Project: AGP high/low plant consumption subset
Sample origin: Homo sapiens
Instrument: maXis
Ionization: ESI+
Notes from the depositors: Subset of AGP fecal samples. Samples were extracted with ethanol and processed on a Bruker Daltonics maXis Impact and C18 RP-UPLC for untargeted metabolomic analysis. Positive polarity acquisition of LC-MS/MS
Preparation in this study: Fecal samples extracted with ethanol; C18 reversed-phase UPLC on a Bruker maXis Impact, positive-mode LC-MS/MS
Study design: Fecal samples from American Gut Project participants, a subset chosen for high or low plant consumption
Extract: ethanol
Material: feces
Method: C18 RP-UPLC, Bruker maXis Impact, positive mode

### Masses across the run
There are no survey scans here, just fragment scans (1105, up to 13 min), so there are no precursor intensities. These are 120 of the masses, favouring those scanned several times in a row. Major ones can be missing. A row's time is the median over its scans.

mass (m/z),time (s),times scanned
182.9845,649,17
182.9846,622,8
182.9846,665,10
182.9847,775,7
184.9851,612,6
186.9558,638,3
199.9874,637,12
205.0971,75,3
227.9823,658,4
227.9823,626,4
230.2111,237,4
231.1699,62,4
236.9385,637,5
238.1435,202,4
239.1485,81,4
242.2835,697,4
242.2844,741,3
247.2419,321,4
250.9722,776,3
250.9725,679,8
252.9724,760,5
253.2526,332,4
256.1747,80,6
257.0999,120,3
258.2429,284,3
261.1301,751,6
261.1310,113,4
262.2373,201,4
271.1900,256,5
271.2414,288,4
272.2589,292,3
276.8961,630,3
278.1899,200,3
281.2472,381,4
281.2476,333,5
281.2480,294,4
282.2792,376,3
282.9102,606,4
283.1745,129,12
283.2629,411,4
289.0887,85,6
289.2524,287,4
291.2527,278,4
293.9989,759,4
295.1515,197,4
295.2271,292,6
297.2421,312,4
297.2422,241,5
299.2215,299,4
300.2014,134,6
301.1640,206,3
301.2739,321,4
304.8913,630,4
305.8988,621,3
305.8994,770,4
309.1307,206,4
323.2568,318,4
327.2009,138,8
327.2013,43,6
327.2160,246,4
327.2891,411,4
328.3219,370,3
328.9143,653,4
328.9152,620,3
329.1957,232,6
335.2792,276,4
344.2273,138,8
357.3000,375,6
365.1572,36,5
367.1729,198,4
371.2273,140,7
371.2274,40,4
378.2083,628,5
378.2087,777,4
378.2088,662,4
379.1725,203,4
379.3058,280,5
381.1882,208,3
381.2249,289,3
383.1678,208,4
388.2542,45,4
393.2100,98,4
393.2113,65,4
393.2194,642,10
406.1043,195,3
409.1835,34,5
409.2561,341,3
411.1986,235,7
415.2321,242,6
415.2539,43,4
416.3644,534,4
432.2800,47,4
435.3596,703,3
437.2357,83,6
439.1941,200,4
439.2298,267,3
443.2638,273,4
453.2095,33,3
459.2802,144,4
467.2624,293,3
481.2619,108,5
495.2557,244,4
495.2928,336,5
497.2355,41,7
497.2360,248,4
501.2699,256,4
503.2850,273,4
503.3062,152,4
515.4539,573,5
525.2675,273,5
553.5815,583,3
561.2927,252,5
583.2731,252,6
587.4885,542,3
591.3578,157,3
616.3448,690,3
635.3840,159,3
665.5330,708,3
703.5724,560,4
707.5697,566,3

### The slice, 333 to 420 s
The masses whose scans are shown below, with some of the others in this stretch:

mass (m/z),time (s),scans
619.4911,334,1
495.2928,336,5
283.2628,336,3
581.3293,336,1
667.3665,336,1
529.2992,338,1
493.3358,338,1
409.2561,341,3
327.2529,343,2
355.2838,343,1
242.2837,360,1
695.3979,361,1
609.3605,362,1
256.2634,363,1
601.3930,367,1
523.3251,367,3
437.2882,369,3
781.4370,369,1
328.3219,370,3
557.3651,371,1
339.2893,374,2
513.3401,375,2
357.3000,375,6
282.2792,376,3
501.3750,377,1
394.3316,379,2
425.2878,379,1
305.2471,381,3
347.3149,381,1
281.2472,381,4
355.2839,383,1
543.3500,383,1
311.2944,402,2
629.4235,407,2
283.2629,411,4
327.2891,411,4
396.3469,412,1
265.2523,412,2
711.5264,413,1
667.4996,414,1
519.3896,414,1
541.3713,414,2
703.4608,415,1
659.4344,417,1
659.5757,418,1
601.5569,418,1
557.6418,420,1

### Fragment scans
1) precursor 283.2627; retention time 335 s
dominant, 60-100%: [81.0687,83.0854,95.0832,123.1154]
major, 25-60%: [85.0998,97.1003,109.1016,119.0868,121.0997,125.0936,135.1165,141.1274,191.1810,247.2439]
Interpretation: The ion is C18H35O2+. A better scan would help confirm this.

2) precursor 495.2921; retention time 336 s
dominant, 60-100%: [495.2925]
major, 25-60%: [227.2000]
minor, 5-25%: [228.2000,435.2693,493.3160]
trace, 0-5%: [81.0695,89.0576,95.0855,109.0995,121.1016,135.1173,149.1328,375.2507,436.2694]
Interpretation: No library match. No formula scored well. Losses from the precursor: C2H4O2 to 435.2693. Small ions: 81.0695 C6H9+.

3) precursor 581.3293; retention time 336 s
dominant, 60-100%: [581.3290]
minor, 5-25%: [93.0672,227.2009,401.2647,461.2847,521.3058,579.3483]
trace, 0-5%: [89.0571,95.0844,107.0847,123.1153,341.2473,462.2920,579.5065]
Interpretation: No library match. No formula scored well. Losses from the precursor: C2H4O2 to 521.3058, C6H12O6 to 401.2647. Small ions: 107.0847 C8H11+, 95.0844 C7H11+.

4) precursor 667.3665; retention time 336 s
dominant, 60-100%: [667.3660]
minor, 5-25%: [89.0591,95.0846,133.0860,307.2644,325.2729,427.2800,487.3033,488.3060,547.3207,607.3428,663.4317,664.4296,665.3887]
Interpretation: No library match. No formula scored well. Losses from the precursor: C2H4O2 to 607.3428. Small ions: 95.0846 C7H11+, 89.0591 C4H9O2+.

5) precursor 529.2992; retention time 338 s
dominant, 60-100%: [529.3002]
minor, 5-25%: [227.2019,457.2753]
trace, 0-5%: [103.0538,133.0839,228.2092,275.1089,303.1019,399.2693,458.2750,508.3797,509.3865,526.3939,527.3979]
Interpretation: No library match. No formula scored well. Small ions: 103.0538 C8H7+.

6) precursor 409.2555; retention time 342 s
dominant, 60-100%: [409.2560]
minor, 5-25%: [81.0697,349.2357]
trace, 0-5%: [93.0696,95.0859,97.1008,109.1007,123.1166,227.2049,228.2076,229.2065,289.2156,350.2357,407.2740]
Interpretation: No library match. No formula scored well. Small ions: 109.1007 C8H13+, 97.1008 C7H13+, 93.0696 C7H9+, 81.0697 C6H9+.

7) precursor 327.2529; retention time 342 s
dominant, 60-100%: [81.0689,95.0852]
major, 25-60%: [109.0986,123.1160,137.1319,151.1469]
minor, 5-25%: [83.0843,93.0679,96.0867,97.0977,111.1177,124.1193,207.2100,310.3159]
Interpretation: The ion is C19H35O4+.
Fragment ions:
  207.2100 = C15H27+
  151.1469 = C11H19+
  137.1319 = C10H17+
  123.1160 = C9H15+
  95.0852 = C7H11+
  83.0843 = C6H11+
  81.0689 = C6H9+

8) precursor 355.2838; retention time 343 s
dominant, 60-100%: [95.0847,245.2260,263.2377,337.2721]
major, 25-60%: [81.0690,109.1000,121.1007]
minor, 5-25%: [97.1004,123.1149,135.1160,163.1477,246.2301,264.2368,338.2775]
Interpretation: The ion is C21H39O4+.
Fragment ions:
  337.2721 = C21H37O3+
  163.1477 = C12H19+
  135.1160 = C10H15+
  121.1007 = C9H13+
  109.1000 = C8H13+
  97.1004 = C7H13+
  95.0847 = C7H11+
  81.0690 = C6H9+

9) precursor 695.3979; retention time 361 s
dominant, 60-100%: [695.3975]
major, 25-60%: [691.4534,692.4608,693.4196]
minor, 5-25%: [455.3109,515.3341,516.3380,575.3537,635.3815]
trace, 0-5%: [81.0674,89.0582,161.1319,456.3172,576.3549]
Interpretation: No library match. No formula scored well. Small ions: 161.1319 C12H17+.

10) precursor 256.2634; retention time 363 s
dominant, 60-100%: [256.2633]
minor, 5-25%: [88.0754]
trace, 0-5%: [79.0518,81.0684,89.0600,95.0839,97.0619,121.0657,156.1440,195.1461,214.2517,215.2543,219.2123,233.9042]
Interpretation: Ion C16H34NO+, likely [M+H]+ of C16H33NO; structure open.
Fragment ions:
  256.2633 = precursor
  214.2517 = C14H32N+
  88.0754 = C4H10NO+
  81.0684 = C6H9+

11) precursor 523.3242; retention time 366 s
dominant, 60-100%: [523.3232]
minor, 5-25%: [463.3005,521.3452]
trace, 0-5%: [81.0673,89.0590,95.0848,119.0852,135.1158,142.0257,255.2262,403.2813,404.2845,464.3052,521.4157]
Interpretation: Tentative composition C27H48NaO8+. A better scan would help confirm this.
Fragment ions:
  523.3232 = precursor
  463.3005 = C25H44NaO6+
  403.2813 = C25H39O4+
  142.0257 = C6H6O4+•
  135.1158 = C10H15+
  119.0852 = C9H11+
  95.0848 = C7H11+
Chance of each structure for C27H48O8 [M+Na]+:
  2,3-diacetyloxypropyl 12-acetyloxyoctadecanoate, CCCCCCC(CCCCCCCCCCC(=O)OCC(COC(C)=O)OC(C)=O)OC(C)=O (14%)
  something else (86%)

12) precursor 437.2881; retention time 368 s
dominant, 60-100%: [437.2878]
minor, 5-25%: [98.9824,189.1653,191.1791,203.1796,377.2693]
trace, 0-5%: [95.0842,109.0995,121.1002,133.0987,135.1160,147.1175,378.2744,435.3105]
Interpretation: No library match. No formula scored well. Small ions: 135.1160 C10H15+, 121.1002 C9H13+.

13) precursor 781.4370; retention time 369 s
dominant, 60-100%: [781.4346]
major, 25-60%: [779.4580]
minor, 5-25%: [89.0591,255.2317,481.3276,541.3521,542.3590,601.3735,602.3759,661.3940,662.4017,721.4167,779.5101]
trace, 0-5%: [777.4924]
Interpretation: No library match. No formula scored well. Small ions: 89.0591 C4H9O2+.

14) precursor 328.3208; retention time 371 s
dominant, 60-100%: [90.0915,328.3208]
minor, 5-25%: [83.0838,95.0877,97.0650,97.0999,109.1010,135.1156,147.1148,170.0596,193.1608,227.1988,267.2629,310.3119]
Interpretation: The ion is C20H42NO2+.
Fragment ions:
  328.3208 = precursor
  227.1988 = C14H27O2+
  135.1156 = C10H15+
  109.1010 = C8H13+
  97.0999 = C7H13+
  97.0650 = C6H9O+
  90.0915 = C4H12NO+

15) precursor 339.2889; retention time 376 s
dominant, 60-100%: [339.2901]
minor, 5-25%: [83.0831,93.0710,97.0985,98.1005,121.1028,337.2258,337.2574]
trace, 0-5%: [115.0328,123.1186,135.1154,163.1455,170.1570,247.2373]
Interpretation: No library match. No formula scored well.

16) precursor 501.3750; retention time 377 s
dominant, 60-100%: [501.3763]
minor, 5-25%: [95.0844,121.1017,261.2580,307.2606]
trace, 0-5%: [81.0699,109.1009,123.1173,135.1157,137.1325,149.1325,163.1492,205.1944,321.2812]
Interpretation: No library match. No formula scored well. Small ions: 135.1157 C10H15+, 109.1009 C8H13+, 95.0844 C7H11+, 81.0699 C6H9+.

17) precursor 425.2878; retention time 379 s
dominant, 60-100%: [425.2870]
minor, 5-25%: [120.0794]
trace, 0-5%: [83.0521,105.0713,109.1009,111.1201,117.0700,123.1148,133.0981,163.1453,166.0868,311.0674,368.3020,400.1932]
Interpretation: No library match. No formula scored well. Small ions: 109.1009 C8H13+.

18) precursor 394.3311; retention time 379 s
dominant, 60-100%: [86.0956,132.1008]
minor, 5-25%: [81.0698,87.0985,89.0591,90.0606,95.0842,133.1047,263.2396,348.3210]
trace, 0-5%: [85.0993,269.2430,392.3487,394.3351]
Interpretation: A weak lead: FA 18:2 amide of leucine, C24H43NO3, [M+H]+.
Fragment ions:
  132.1008 = C6H14NO2+
  95.0842 = C7H11+
  86.0956 = C5H12N+
  81.0698 = C6H9+

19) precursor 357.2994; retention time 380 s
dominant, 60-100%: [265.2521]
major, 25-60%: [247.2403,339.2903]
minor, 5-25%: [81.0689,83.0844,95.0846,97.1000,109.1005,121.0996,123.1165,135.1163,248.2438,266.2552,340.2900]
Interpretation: The ion is C21H41O4+.

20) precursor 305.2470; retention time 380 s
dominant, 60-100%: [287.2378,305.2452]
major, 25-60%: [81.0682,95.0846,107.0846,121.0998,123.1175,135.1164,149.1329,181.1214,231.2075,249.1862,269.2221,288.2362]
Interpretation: The ion is C20H33O2+.

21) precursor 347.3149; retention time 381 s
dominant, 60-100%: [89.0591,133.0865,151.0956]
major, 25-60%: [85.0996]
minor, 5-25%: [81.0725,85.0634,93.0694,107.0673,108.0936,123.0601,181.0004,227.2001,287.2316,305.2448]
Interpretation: Ion C20H43O4+, likely [M+H]+ of C20H42O4; structure open. Class: Organooxygen compounds.
Fragment ions:
  151.0956 = C6H15O4+
  93.0694 = C7H9+
  85.0996 = C6H13+
  85.0634 = C5H9O+
Chance of each structure for C20H42O4 [M+H]+:
  2-[2-(2-tetradecoxyethoxy)ethoxy]ethanol, CCCCCCCCCCCCCCOCCOCCOCCO (39%)
  2-[2-(2-tetradecan-5-yloxyethoxy)ethoxy]ethanol, CCCCCCCCCC(CCCC)OCCOCCOCCO (3%)
  something else (58%)

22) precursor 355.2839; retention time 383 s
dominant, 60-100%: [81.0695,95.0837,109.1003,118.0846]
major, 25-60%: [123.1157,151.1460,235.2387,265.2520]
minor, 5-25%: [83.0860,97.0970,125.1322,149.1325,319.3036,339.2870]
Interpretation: The ion is C21H39O4+.

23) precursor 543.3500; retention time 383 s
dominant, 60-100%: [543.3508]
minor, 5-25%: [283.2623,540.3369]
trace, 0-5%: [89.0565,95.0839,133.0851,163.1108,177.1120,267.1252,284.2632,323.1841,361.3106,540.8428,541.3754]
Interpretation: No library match. No formula scored well. Small ions: 163.1108 C11H15O+, 133.0851 C6H13O3+.

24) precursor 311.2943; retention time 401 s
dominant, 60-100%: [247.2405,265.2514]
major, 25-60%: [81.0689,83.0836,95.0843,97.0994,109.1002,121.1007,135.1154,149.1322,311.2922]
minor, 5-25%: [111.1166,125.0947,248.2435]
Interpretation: Ion C20H39O2+, likely [M+H]+ of C20H38O2; structure open.
Fragment ions:
  311.2922 = precursor
  265.2514 = C18H33O+
  247.2405 = C18H31+
  149.1322 = C11H17+
  135.1154 = C10H15+
  125.0947 = C8H13O+
  121.1007 = C9H13+
  111.1166 = C8H15+
  109.1002 = C8H13+
  95.0843 = C7H11+
  81.0689 = C6H9+

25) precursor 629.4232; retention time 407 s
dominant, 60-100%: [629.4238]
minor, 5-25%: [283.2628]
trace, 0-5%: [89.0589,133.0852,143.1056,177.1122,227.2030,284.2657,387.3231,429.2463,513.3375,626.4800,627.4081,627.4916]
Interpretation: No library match. No formula scored well. Small ions: 143.1056 C8H15O2+, 133.0852 C6H13O3+, 89.0589 C4H9O2+.

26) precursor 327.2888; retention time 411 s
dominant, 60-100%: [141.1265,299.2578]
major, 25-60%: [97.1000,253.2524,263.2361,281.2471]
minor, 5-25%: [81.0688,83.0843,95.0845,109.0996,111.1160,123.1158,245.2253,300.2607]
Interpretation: Ion C20H39O3+, likely [M+H]+ of C20H38O3; structure open.
Fragment ions:
  263.2361 = C18H31O+
  245.2253 = C18H29+
  141.1265 = C9H17O+
  123.1158 = C9H15+
  111.1160 = C8H15+
  109.0996 = C8H13+
  97.1000 = C7H13+
  95.0845 = C7H11+
  83.0843 = C6H11+
  81.0688 = C6H9+
Chance of each structure for C20H38O3 [M+H]+:
  ethyl 10-oxooctadecanoate, CCCCCCCCC(=O)CCCCCCCCC(=O)OCC (25%)
  something else (75%)

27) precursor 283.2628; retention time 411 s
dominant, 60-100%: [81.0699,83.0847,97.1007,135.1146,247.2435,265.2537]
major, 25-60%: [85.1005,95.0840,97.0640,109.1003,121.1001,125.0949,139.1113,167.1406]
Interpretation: The ion is C18H35O2+.
Fragment ions:
  139.1113 = C9H15O+
  125.0949 = C8H13O+
  121.1001 = C9H13+
  109.1003 = C8H13+
  97.1007 = C7H13+
  97.0640 = C6H9O+
  95.0840 = C7H11+
  85.1005 = C6H13+
  83.0847 = C6H11+
  81.0699 = C6H9+

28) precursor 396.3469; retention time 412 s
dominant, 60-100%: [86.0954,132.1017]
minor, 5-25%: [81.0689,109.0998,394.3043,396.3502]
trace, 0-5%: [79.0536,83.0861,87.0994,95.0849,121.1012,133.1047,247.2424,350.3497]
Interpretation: [M+H]+ of FA 18:1 amide of leucine, C24H45NO3; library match, given at the level the spectrum supports.
Fragment ions:
  132.1017 = C6H14NO2+
  121.1012 = C9H13+
  109.0998 = C8H13+
  95.0849 = C7H11+
  86.0954 = C5H12N+
  81.0689 = C6H9+
  79.0536 = C6H7+

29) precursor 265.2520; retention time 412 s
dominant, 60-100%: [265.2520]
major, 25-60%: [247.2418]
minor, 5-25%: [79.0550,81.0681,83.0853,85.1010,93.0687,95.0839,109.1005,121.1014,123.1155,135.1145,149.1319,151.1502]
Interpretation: The ion is C18H33O+. A better scan would help confirm this.

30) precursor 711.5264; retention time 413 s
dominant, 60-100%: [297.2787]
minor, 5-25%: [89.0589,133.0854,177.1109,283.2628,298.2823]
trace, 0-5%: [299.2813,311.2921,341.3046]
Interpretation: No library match. No formula scored well. Small ions: 133.0854 C6H13O3+, 89.0589 C4H9O2+.

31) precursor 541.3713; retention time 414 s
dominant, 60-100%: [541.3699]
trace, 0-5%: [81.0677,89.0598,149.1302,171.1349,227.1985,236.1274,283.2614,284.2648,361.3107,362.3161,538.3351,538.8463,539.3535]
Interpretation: Tentative composition C28H54NaO8+. A better scan would help confirm this.

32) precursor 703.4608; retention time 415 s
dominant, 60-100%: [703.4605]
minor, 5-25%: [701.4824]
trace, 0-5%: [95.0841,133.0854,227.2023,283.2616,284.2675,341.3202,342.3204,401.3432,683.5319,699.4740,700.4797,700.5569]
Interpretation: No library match. No formula scored well. Small ions: 133.0854 C6H13O3+.

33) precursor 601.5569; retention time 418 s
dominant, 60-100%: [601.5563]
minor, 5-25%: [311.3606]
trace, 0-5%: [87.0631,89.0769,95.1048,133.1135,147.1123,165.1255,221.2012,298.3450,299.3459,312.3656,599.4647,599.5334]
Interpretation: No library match. No formula scored well. Small ions: 147.1123 C6H15N2O2+.

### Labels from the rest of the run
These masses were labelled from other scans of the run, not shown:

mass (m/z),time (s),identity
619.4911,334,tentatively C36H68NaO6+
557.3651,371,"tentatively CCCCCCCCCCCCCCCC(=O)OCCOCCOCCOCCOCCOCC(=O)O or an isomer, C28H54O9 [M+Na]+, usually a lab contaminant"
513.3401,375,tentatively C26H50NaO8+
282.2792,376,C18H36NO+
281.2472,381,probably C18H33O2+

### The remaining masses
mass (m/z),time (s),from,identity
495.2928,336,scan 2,not assigned
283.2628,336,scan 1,probably C18H35O2+
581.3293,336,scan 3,not assigned
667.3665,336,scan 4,not assigned
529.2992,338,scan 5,not assigned
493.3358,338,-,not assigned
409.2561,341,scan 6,not assigned
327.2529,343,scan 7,C19H35O4+
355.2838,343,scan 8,C21H39O4+
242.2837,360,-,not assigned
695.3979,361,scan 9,not assigned
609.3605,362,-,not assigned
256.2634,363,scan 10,probably C16H33NO [M+H]+
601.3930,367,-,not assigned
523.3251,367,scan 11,tentatively C27H48NaO8+
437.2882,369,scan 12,not assigned
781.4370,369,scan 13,not assigned
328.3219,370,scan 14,C20H42NO2+
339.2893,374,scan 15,not assigned
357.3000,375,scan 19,probably C21H41O4+
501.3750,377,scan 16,not assigned
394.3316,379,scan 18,"tentatively FA 18:2 amide of leucine, C24H43NO3 [M+H]+"
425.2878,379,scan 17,not assigned
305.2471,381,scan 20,probably C20H33O2+
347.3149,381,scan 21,probably C20H42O4 [M+H]+
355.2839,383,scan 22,probably C21H39O4+
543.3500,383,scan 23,not assigned
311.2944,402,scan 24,probably C20H38O2 [M+H]+
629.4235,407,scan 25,not assigned
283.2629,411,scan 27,C18H35O2+
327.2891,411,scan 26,probably C20H38O3 [M+H]+
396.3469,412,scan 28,"putatively FA 18:1 amide of leucine, C24H45NO3 [M+H]+"
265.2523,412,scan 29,probably C18H33O+
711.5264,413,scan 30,not assigned
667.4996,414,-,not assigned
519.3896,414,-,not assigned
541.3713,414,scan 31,tentatively C28H54NaO8+
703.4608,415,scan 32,not assigned
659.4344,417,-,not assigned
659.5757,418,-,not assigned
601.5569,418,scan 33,not assigned
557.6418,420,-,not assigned